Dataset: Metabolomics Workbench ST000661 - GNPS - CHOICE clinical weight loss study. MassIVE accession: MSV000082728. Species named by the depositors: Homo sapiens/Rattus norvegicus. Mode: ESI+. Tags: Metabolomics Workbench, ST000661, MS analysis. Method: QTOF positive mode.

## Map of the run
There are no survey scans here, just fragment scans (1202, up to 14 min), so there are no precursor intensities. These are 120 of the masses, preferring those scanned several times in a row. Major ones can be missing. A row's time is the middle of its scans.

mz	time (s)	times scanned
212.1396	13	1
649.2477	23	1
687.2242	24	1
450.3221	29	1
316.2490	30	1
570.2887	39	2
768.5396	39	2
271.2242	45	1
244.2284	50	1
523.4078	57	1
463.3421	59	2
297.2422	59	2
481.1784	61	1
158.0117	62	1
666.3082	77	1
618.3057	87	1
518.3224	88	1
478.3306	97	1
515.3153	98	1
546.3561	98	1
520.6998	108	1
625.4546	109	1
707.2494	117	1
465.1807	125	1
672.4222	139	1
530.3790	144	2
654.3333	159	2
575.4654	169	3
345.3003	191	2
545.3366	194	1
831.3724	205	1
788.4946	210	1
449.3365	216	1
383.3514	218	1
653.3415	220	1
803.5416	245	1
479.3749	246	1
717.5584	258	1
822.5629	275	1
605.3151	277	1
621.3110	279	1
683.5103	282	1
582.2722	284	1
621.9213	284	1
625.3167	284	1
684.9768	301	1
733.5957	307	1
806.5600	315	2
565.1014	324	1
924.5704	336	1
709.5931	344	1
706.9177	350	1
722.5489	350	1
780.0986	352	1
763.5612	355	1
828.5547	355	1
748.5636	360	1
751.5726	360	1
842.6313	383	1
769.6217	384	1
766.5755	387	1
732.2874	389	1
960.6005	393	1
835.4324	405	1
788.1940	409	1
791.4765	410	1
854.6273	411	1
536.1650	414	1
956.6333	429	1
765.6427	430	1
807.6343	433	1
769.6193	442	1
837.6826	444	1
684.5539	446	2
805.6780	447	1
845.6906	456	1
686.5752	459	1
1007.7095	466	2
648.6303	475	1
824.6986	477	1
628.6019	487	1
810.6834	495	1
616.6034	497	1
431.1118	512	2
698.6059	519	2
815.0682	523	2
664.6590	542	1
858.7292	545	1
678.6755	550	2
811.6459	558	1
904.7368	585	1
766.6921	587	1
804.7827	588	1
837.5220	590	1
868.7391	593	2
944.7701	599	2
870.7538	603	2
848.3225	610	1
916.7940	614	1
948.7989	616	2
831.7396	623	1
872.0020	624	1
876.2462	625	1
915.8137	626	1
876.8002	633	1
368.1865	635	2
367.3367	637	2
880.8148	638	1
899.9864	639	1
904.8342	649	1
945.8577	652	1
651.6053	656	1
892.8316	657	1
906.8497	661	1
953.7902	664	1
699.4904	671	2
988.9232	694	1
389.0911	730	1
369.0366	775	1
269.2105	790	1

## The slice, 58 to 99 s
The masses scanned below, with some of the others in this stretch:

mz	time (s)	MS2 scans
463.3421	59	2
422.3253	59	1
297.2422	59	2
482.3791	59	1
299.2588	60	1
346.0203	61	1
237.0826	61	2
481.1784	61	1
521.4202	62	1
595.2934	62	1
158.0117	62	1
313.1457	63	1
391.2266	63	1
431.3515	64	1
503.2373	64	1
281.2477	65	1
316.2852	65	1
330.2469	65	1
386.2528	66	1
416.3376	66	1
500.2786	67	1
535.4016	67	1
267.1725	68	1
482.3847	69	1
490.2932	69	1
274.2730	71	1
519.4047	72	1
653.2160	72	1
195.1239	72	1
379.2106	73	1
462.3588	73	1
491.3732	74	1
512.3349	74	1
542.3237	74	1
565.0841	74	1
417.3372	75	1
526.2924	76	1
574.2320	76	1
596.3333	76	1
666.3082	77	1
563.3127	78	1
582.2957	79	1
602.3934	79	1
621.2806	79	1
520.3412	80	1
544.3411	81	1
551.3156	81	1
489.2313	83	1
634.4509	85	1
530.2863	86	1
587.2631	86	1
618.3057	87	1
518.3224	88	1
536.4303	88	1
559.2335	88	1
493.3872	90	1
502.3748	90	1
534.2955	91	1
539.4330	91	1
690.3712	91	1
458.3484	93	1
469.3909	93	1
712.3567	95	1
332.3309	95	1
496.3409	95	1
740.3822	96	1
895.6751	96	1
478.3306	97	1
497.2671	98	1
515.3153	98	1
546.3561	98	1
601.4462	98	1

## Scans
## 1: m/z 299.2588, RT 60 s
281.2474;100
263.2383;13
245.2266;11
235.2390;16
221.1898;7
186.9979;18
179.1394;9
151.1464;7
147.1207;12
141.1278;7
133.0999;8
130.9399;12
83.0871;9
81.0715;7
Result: Precursor loses H2O to 281.2474, 2 H2O to 263.2383, 3 H2O to 245.2266. Ion C18H35O3+, likely [M+H]+ of C18H34O3; structure open. A better scan would help confirm this.
Ranked candidates:
10-Oxooctadecanoic acid, CCCCCCCCC(=O)CCCCCCCCC(=O)O as [M+H]+ (0.06)
12-Oxooctadecanoic acid, CCCCCCC(=O)CCCCCCCCCCC(=O)O as [M+H]+ (0.03)
9,10-Dihydroxystearic acid, CCCCCCCCC(O)C(O)CCCCCCCC(=O)O as [M+H-H2O]+ (0.03)
something else (0.88)

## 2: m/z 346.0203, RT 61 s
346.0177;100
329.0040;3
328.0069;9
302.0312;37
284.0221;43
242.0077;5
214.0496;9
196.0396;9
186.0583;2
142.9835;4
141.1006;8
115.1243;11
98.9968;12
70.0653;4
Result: Precursor loses CO2 to 302.0312. Fragments with one fitting formula: 70.0653 C4H8N+. No formula scored well. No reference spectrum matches.

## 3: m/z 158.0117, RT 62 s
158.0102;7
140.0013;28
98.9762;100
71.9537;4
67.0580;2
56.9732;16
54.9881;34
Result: Likely inorganic or metal-containing ion.

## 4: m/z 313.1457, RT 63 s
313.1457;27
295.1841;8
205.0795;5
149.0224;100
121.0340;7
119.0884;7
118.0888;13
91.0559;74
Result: The ion is C19H21O4+. A better scan would help confirm this.

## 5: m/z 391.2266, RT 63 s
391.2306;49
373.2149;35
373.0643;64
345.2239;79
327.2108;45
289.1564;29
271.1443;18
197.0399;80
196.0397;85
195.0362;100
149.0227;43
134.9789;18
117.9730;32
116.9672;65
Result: Precursor loses H2O to 373.2149, CH2O2 + H2O to 327.2108. No formula scored well. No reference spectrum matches.

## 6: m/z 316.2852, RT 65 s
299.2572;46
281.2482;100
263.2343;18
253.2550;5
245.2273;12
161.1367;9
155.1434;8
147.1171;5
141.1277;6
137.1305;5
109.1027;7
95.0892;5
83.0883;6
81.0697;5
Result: Precursor loses H2O + NH3 to 281.2482. Best ion formula, uncertain: C18H38NO3+. This ion alone may not settle the call.

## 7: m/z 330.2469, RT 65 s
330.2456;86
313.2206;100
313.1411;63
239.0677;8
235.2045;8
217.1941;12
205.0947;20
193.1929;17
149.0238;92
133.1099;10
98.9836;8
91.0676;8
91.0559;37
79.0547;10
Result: Precursor loses NH3 to 313.2206. Fragments with one fitting formula: 79.0547 C6H7+. No formula scored well. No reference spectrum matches.

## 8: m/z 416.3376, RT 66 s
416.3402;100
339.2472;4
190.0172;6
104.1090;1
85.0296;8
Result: Best ion formula, uncertain: C23H46NO5+.

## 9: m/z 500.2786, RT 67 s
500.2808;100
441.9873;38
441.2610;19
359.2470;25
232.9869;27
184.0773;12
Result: Best ion formula, uncertain: C25H43NO7P+. A better scan would help confirm this.

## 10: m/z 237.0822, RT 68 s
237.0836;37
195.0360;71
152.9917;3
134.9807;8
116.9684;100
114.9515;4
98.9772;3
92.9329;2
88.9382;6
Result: Likely inorganic or metal-containing ion.

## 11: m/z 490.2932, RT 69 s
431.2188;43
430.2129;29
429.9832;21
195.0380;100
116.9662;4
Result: Precursor loses C3H9N to 431.2188. Tentative formulas, best first: C24H45NO7P+, score 0.20. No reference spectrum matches.

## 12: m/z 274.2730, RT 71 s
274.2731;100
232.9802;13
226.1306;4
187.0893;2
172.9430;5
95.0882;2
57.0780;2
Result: Best ion formula, uncertain: C16H36NO2+. A better scan would help confirm this.

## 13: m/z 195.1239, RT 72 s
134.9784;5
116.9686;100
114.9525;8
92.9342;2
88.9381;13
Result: Likely inorganic or metal-containing ion.

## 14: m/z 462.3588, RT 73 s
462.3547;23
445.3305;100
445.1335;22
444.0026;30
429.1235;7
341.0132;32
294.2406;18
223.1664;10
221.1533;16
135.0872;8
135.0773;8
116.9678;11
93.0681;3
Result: Assigned ions: 445.3305 C28H45O4+, 221.1533 C14H21O2+. Best ion formula, uncertain: C28H48NO4+.

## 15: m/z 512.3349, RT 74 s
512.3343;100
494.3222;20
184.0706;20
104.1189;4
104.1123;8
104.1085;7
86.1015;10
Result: Best ion formula, uncertain: C24H51NO8P+. A better scan would help confirm this.

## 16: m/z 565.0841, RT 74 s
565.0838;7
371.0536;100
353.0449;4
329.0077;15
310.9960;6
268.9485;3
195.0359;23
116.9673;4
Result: Tentative formulas, best first: C27H22N2O8PS+, score 0.10. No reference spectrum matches.

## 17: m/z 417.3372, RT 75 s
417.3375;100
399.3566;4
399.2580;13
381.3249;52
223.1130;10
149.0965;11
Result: Best ion formula, uncertain: C27H45O3+.

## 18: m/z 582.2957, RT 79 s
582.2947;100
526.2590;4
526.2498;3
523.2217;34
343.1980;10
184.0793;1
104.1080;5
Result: [M+K]+ of LPC 20:4, C28H50NO7P. This ion alone may not settle the call.

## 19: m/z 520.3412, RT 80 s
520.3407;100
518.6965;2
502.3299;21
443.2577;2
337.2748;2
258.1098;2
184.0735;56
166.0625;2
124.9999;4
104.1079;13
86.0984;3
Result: Fragments are those of a lysophosphatidylcholine. Mass fits LPC 18:2, C26H50NO7P, as [M+H]+. Double-bond position and branching are not determined.

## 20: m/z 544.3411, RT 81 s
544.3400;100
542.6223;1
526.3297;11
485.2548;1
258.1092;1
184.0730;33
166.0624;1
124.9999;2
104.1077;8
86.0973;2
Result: Comes out with scan 18, and together they fit one molecule, C28H50NO7P, as [M+K]+ there and [M+H]+ here. Lipid: LPC 20:4 (C28H50NO7P, [M+H]+). Double-bond position and branching are not determined.

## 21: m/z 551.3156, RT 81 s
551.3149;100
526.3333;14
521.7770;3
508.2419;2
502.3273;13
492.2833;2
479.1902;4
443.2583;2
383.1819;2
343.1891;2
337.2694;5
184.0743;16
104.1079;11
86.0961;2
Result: Fragments with one fitting formula: 104.1079 C5H14NO+, 86.0961 C5H12N+. Often a marker: 104.1079 (choline); isomers are possible. No formula scored well. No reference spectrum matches.

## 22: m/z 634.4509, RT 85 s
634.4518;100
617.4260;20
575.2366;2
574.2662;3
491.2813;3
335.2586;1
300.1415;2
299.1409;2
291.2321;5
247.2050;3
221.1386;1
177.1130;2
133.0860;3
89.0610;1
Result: Precursor loses NH3 to 617.4260. [M+NH4]+ of C33H60O10, probably Nonoxynol-9, CCCCCCCCCc1ccc(OCCOCCOCCOCCOCCOCCOCCOCCOCCO)cc1.
Ranked candidates for C33H60O10 [M+NH4]+:
Nonoxynol-9, CCCCCCCCCc1ccc(OCCOCCOCCOCCOCCOCCOCCOCCOCCO)cc1 (0.83)
CCC(C)CC(C)(CC)c1ccc(OCCOCCOCCOCCOCCOCCOCCOCCOCCO)cc1 (0.04)
something else (0.13)

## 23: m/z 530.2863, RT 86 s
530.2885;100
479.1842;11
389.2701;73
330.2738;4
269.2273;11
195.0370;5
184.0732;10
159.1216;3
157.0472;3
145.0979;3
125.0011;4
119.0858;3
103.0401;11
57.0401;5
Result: The ion is C26H45NO8P+.

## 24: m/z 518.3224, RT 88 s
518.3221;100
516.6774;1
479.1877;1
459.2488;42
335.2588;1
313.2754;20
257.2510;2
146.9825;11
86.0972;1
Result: Precursor loses C3H9N to 459.2488. Peaks explained: 459.2488 C21H41NaO7P+, 313.2754 C19H37O3+, 146.9825 C2H5NaO4P+. Tentatively the lipid LPC 16:0 (C24H50NO7P, [M+Na]+).

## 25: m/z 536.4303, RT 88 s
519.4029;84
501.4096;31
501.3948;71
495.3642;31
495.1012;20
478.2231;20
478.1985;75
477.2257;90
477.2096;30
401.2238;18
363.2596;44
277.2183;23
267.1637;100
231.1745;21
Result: Precursor loses NH3 to 519.4029, H2O + NH3 to 501.3948. No formula scored well. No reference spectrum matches.

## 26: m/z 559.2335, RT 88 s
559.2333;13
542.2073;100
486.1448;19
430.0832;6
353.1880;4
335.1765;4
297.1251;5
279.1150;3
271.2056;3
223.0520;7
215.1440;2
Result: Precursor loses NH3 to 542.2073. No formula scored well. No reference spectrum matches.

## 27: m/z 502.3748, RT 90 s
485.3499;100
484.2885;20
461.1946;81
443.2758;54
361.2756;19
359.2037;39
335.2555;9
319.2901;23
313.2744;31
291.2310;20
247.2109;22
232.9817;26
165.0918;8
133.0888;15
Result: Precursor loses NH3 to 485.3499. [M+NH4]+ of C27H48O7; best candidate, uncertain: CCCCCCCCCc1ccc(OCCOCCOCCOCCOCCOCCO)cc1.

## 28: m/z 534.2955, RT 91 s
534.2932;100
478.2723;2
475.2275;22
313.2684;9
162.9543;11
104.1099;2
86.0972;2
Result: Comes out with scan 24, and together they fit one molecule, C24H50NO7P, as [M+Na]+ there and [M+K]+ here. That would make the ion C24H50KNO7P+.

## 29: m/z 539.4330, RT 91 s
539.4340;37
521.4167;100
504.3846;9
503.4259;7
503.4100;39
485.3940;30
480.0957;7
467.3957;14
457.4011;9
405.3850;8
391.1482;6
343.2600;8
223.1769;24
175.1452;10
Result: Best ion formula, uncertain: C32H59O6+. A better scan would help confirm this.

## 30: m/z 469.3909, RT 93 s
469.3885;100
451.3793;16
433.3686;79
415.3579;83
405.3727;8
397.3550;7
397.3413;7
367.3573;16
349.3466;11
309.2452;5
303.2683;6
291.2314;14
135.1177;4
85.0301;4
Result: Precursor loses H2O to 451.3793, 2 H2O to 433.3686, 3 H2O to 415.3579. Ion C28H53O5+, likely [M+H]+ of C28H52O5; structure open.

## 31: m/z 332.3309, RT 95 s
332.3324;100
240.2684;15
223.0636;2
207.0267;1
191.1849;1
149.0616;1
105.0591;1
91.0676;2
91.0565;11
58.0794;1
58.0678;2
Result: The ion is C23H42N+. A better scan would help confirm this.

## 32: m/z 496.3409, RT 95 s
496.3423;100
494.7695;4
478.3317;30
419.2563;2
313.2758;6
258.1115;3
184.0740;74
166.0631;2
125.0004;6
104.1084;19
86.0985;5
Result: Level 3: LPC 16:0 | C24H50NO7P | [M+H]+.

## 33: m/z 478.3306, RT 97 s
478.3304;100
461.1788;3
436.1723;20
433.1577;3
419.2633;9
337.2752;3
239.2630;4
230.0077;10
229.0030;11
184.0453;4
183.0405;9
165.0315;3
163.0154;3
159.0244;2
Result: Fragments: 165.0315 C5H10O4P+, 163.0154 C5H8O4P+. Best ion formula, uncertain: C24H49NO6P+.

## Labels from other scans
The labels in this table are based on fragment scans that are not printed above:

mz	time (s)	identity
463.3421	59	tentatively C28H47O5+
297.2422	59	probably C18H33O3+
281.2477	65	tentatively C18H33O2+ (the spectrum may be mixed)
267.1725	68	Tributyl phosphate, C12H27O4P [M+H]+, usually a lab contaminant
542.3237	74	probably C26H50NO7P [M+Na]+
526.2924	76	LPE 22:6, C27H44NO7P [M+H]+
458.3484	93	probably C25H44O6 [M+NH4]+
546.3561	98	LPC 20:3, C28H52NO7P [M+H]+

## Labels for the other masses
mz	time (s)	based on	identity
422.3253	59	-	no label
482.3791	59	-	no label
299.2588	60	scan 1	probably C18H34O3 [M+H]+
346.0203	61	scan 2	no label
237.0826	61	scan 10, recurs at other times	probably an inorganic or metal-containing ion (perhaps background, or a peak's tail)
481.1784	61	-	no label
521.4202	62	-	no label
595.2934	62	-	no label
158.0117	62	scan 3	probably an inorganic or metal-containing ion
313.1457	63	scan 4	probably C19H21O4+
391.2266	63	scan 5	no label
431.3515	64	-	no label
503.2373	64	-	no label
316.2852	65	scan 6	tentatively C18H38NO3+
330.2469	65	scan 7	no label
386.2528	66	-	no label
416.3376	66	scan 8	tentatively C23H46NO5+
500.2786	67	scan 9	tentatively C25H43NO7P+
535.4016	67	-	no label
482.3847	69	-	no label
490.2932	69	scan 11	no label
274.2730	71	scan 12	tentatively C16H36NO2+
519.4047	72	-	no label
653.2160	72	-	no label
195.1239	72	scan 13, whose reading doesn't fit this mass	no label
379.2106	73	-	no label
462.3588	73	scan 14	tentatively C28H48NO4+
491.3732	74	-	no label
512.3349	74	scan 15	tentatively C24H51NO8P+
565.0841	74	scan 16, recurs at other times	no label (perhaps background, or a peak's tail)
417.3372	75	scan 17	tentatively C27H45O3+
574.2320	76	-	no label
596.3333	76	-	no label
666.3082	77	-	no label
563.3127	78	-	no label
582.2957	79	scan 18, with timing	probably [M+K]+ of the molecule that gives 544.3411 (LPC 20:4)
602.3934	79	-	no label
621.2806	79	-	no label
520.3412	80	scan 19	LPC 18:2, C26H50NO7P [M+H]+
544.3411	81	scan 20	LPC 20:4, C28H50NO7P [M+H]+
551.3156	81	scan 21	no label
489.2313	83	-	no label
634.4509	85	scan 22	likely Nonoxynol-9, C33H60O10 [M+NH4]+, usually a lab contaminant
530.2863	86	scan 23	C26H45NO8P+
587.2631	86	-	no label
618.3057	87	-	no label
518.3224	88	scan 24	tentatively LPC 16:0, C24H50NO7P [M+Na]+
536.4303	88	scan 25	no label
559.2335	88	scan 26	no label
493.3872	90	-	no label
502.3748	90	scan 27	tentatively CCCCCCCCCc1ccc(OCCOCCOCCOCCOCCOCCO)cc1, C27H48O7 [M+NH4]+, usually a lab contaminant
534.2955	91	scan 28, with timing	probably [M+K]+ of the molecule that gives 496.3409 (LPC 16:0)
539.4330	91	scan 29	tentatively C32H59O6+
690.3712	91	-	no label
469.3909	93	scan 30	probably C28H52O5 [M+H]+
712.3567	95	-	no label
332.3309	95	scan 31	probably C23H42N+
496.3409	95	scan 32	LPC 16:0, C24H50NO7P [M+H]+
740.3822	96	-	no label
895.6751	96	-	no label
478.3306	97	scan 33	tentatively C24H49NO6P+
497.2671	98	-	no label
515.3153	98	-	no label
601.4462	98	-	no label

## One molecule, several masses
- At 81 s, 2 masses probably come from one molecule, LPC 20:4 (C28H50NO7P): 544.3411 [M+H]+ and 582.2957 [M+K]+.
- At 95 s, 2 masses probably come from one molecule, LPC 16:0 (C24H50NO7P): 496.3409 [M+H]+ and 534.2955 [M+K]+.